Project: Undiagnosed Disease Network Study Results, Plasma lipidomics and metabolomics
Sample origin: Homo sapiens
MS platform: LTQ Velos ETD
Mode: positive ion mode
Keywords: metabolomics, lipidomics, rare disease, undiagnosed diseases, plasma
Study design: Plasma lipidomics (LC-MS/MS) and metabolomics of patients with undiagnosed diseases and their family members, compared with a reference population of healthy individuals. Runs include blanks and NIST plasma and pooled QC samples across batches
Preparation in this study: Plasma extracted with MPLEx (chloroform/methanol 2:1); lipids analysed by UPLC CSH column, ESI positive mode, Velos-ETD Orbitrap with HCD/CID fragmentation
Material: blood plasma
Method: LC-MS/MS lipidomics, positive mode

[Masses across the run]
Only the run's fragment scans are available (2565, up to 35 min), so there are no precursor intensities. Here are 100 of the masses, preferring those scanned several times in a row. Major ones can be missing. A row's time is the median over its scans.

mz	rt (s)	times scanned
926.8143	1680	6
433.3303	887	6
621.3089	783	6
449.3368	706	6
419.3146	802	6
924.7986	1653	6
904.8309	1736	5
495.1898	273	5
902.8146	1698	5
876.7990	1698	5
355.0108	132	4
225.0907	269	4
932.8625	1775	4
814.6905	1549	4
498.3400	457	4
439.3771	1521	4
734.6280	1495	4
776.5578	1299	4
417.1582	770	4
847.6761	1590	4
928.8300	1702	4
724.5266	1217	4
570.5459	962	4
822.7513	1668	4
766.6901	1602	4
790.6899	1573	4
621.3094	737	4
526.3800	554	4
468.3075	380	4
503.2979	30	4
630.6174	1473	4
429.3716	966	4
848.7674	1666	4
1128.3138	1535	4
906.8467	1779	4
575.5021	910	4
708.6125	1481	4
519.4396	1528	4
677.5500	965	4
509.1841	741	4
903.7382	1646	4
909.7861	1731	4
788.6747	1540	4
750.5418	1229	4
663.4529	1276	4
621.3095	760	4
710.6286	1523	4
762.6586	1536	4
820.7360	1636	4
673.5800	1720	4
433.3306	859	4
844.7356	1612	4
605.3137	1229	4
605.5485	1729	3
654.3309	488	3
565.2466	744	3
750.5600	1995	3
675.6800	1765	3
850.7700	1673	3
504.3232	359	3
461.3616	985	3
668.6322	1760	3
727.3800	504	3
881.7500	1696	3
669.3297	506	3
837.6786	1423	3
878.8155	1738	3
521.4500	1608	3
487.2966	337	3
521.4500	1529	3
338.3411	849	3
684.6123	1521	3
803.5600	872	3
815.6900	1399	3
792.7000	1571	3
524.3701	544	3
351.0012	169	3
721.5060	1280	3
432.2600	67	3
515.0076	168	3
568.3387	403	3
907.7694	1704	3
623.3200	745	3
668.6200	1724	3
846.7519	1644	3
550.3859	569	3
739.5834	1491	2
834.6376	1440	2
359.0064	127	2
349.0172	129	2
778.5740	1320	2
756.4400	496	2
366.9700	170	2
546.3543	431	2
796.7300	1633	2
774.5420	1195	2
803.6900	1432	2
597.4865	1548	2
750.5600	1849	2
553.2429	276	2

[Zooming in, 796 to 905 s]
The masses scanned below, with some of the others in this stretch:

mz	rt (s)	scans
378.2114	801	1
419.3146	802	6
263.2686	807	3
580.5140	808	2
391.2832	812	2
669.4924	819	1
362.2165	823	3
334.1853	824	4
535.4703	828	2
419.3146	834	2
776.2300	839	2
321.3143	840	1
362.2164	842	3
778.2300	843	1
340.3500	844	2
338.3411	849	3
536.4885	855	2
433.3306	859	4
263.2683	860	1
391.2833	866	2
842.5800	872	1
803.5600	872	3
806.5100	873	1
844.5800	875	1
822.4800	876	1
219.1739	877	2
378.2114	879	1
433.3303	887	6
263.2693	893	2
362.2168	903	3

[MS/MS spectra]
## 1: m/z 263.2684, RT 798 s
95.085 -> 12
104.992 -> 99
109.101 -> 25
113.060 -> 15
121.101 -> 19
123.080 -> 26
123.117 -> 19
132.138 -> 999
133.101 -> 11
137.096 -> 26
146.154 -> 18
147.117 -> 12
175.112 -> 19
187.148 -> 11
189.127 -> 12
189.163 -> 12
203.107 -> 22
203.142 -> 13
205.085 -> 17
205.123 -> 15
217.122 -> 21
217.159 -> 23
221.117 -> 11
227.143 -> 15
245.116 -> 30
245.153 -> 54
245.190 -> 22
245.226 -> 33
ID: Ion formula probably C14H35N2O2+. (p = 0.74).
Assigned peaks: 132.138: C7H18NO+ (loss of C7H17NO)

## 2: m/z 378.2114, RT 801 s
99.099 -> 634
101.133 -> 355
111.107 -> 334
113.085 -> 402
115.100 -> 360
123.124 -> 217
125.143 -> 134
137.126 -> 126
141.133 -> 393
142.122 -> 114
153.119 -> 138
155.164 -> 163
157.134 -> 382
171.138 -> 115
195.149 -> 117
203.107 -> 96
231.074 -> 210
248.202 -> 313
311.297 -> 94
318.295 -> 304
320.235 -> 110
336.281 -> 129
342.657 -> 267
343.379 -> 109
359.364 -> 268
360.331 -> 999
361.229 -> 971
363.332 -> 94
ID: Fragments with one fitting formula: 171.138 C10H19O2+, 142.122 C8H16NO+, 101.133 C7H17+.

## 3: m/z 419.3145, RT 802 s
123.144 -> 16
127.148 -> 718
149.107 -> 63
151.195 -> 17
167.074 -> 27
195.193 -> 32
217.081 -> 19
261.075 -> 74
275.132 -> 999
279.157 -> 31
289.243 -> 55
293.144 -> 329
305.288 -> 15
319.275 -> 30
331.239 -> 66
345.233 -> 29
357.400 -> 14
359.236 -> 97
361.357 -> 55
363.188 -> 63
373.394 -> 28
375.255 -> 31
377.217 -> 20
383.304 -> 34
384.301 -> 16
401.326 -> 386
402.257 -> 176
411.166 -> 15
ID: Ion formula probably C26H43O4+. Much of the strong signal is not assigned to this ion.

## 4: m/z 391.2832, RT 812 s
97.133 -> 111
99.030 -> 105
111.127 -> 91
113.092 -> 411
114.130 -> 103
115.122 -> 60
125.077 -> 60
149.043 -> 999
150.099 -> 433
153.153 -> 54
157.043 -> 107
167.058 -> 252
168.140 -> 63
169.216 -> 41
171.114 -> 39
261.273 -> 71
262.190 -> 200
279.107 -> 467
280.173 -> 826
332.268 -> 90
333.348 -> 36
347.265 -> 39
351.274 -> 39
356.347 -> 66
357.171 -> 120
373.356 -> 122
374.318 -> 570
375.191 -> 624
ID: Ion formula probably C24H39O4+. Much of the strong signal is not assigned to this ion.

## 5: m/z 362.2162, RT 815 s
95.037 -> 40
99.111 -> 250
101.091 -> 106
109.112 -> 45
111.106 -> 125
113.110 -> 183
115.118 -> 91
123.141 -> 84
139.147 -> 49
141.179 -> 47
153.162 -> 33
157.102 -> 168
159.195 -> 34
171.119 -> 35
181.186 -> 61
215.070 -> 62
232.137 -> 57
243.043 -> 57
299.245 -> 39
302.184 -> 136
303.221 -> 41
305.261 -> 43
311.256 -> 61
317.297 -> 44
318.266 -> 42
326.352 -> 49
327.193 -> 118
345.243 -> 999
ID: Ion formula C17H32NO7+; adduct and structure open. A better scan would help confirm this.

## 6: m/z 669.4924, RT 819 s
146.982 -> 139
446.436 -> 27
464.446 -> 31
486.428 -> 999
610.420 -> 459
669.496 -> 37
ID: Tentatively the lipid SM 30:1;O2 (C35H71N2O6P, [M+Na]+). (p = 0.54).
Assigned peaks: 146.982: C2H5NaO4P+; 610.420: C32H62NNaO6P+ (loss of C3H9N); 669.496: C35H71N2NaO6P+ (precursor)

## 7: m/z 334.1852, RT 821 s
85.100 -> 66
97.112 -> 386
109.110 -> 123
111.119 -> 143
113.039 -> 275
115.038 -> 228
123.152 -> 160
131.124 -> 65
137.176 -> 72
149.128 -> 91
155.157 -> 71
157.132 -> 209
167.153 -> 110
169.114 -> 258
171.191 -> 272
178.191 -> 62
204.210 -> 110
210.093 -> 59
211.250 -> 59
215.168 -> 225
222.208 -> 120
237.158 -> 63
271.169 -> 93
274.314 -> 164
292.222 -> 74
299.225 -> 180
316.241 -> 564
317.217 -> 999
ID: Fragments with one fitting formula: 149.128 C6H17N2O2+, 115.038 C5H7O3+, 113.039 C9H5+.

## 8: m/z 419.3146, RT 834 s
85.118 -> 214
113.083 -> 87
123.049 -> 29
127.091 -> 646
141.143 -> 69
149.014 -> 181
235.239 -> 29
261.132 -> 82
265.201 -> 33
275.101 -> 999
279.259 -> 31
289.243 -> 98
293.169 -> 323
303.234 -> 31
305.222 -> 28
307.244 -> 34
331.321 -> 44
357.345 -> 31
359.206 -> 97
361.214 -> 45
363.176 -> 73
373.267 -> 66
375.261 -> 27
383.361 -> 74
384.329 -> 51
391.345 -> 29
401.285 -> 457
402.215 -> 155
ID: Ion formula C26H43O4+; adduct and structure open. A better scan would help confirm this. Much of the strong signal is not assigned to this ion.

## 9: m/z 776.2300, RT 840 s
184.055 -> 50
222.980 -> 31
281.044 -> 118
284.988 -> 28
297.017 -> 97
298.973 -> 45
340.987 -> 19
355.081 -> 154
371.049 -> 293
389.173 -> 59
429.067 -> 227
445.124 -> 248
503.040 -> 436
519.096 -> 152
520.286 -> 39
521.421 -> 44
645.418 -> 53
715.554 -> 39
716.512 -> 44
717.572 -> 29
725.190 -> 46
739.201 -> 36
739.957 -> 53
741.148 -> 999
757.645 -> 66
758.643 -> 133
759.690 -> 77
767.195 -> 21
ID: Reads as siloxane background ion. A better scan would help confirm this. (p = 0.93)

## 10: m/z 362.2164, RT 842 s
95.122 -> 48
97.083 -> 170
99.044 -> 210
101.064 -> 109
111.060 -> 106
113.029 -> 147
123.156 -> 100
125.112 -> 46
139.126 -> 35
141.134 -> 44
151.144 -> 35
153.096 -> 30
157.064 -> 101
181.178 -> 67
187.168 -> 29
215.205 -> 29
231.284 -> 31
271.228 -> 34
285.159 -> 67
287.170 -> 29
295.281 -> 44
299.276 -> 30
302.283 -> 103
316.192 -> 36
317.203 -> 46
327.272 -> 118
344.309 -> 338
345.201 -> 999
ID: Ion formula C17H32NO7+; adduct and structure open. A better scan would help confirm this.

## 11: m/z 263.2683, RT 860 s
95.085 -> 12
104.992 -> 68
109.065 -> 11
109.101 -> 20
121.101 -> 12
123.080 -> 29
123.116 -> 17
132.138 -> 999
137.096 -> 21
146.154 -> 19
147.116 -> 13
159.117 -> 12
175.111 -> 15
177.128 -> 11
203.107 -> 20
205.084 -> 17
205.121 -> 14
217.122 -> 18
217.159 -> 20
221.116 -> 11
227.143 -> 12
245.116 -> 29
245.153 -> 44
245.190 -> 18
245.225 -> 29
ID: Ion formula probably C14H35N2O2+. (p = 0.74).
Assigned peaks: 132.138: C7H18NO+ (loss of C7H17NO)

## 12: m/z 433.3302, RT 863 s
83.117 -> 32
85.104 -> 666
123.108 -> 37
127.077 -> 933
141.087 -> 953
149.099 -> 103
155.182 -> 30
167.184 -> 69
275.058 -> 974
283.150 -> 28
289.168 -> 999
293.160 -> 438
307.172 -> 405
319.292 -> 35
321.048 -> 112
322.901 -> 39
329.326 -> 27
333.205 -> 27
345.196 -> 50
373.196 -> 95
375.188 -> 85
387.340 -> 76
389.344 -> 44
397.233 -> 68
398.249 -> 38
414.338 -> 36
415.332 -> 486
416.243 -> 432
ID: Ion formula probably C27H45O4+. A better scan would help confirm this. Much of the strong signal is not assigned to this ion.

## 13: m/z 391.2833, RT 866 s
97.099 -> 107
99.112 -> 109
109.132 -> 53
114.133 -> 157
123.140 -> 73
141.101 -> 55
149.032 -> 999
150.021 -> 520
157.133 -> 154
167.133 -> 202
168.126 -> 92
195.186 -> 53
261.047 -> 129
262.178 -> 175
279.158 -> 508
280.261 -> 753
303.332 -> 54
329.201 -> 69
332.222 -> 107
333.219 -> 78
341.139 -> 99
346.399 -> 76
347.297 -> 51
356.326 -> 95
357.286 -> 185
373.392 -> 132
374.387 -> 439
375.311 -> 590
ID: Ion formula probably C24H39O4+. Much of the strong signal is not assigned to this ion.

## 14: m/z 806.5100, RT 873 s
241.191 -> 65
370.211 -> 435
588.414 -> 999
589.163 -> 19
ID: Ion formula probably C48H69N3NaO6+. A better scan would help confirm this. (p = 0.62).
Ranked candidates for C48H69N3O6 [M+Na]+: Irganox 3114, CC(C)(C)c1cc(Cn2c(=O)n(Cc3cc(C(C)(C)C)c(O)c(C(C)(C)C)c3)c(=O)n(Cc3cc(C(C)(C)C)c(O)c(C(C)(C)C)c3)c2=O)cc(C(C)(C)C)c1O: 0.24; not listed: 0.76

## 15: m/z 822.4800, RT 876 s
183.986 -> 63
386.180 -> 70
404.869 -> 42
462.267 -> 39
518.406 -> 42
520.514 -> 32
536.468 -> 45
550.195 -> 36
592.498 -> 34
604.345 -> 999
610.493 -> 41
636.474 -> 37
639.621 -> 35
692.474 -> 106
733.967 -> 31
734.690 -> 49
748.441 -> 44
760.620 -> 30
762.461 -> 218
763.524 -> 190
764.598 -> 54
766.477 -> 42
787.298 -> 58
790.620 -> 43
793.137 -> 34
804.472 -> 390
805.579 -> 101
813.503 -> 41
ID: Ion formula probably C48H69KN3O6+. This ion alone may not settle the call.

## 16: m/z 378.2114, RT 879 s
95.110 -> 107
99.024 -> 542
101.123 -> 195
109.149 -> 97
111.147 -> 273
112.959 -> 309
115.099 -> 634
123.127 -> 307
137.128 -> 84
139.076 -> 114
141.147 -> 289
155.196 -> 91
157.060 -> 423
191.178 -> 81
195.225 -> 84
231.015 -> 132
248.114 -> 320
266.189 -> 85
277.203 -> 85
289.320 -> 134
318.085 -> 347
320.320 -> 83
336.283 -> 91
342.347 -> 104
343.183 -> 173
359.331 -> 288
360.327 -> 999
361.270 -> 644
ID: Fragments with one fitting formula: 157.060 C6H9N2O3+, 139.076 C8H11O2+.

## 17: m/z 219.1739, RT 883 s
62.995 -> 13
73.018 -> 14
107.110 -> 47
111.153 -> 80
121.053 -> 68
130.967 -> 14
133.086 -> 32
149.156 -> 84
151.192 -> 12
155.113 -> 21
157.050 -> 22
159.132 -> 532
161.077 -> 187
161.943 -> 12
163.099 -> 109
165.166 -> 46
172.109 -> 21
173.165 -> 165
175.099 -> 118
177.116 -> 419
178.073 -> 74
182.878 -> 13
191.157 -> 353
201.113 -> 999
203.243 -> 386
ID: Ion formula probably C15H23O+. A better scan would help confirm this. Much of the strong signal is not assigned to this ion.

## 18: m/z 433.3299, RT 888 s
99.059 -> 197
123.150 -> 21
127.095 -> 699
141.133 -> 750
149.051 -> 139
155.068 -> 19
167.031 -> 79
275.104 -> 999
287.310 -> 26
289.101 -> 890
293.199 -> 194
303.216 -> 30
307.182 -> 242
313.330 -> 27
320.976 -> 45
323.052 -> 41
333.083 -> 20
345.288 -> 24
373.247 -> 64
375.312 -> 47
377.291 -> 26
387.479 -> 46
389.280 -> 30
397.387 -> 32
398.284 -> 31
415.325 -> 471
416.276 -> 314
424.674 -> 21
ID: Ion formula probably C27H45O4+. A better scan would help confirm this. Much of the strong signal is not assigned to this ion.

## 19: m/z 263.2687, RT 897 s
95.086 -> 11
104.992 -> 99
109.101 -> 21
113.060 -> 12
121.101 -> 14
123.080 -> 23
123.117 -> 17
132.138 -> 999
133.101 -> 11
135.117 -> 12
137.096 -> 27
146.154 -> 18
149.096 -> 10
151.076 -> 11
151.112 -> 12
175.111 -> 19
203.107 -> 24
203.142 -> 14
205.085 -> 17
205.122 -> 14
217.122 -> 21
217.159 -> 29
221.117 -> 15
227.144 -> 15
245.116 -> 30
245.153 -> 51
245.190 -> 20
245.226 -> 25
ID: Ion formula probably C14H35N2O2+. (p = 0.74).
Assigned peaks: 132.138: C7H18NO+ (loss of C7H17NO)

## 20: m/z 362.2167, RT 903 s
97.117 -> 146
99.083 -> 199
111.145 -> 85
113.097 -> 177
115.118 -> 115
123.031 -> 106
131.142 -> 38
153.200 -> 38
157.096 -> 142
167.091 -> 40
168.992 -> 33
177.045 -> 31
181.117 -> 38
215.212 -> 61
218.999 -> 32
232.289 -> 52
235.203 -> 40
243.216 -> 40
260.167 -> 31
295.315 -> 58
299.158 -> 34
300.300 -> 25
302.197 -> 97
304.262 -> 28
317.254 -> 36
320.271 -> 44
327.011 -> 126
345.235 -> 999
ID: Ion formula C17H32NO7+; adduct and structure open. A better scan would help confirm this.

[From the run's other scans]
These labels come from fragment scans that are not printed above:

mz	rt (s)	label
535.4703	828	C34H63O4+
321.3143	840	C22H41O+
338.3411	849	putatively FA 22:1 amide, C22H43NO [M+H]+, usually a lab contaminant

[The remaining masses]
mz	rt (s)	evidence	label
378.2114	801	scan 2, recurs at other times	unlabelled (perhaps background, or a peak's tail)
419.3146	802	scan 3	tentatively C26H43O4+ (the spectrum may be mixed)
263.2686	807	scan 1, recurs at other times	tentatively C14H35N2O2+ (perhaps background, or a peak's tail)
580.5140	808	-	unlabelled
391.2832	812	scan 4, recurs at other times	tentatively C24H39O4+ (the spectrum may be mixed) (perhaps background, or a peak's tail)
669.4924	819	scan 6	tentatively SM 30:1;O2, C35H71N2O6P [M+Na]+
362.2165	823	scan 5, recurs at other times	probably C17H32NO7+ (perhaps background, or a peak's tail)
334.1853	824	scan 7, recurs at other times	unlabelled (perhaps background, or a peak's tail)
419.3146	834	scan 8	probably C26H43O4+ (the spectrum may be mixed)
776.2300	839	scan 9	probably a siloxane background ion
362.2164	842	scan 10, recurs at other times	probably C17H32NO7+ (perhaps background, or a peak's tail)
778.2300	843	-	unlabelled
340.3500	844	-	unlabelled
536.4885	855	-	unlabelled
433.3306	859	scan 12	tentatively C27H45O4+ (the spectrum may be mixed)
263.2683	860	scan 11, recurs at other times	tentatively C14H35N2O2+ (perhaps background, or a peak's tail)
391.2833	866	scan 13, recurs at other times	tentatively C24H39O4+ (the spectrum may be mixed) (perhaps background, or a peak's tail)
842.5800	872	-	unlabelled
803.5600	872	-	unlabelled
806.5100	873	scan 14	tentatively C48H69N3NaO6+
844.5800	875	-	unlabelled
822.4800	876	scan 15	tentatively C48H69KN3O6+
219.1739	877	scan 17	tentatively C15H23O+ (the spectrum may be mixed)
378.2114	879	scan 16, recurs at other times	unlabelled (perhaps background, or a peak's tail)
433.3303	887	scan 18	tentatively C27H45O4+ (the spectrum may be mixed)
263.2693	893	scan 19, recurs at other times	tentatively C14H35N2O2+ (perhaps background, or a peak's tail)
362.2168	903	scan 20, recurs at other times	probably C17H32NO7+ (perhaps background, or a peak's tail)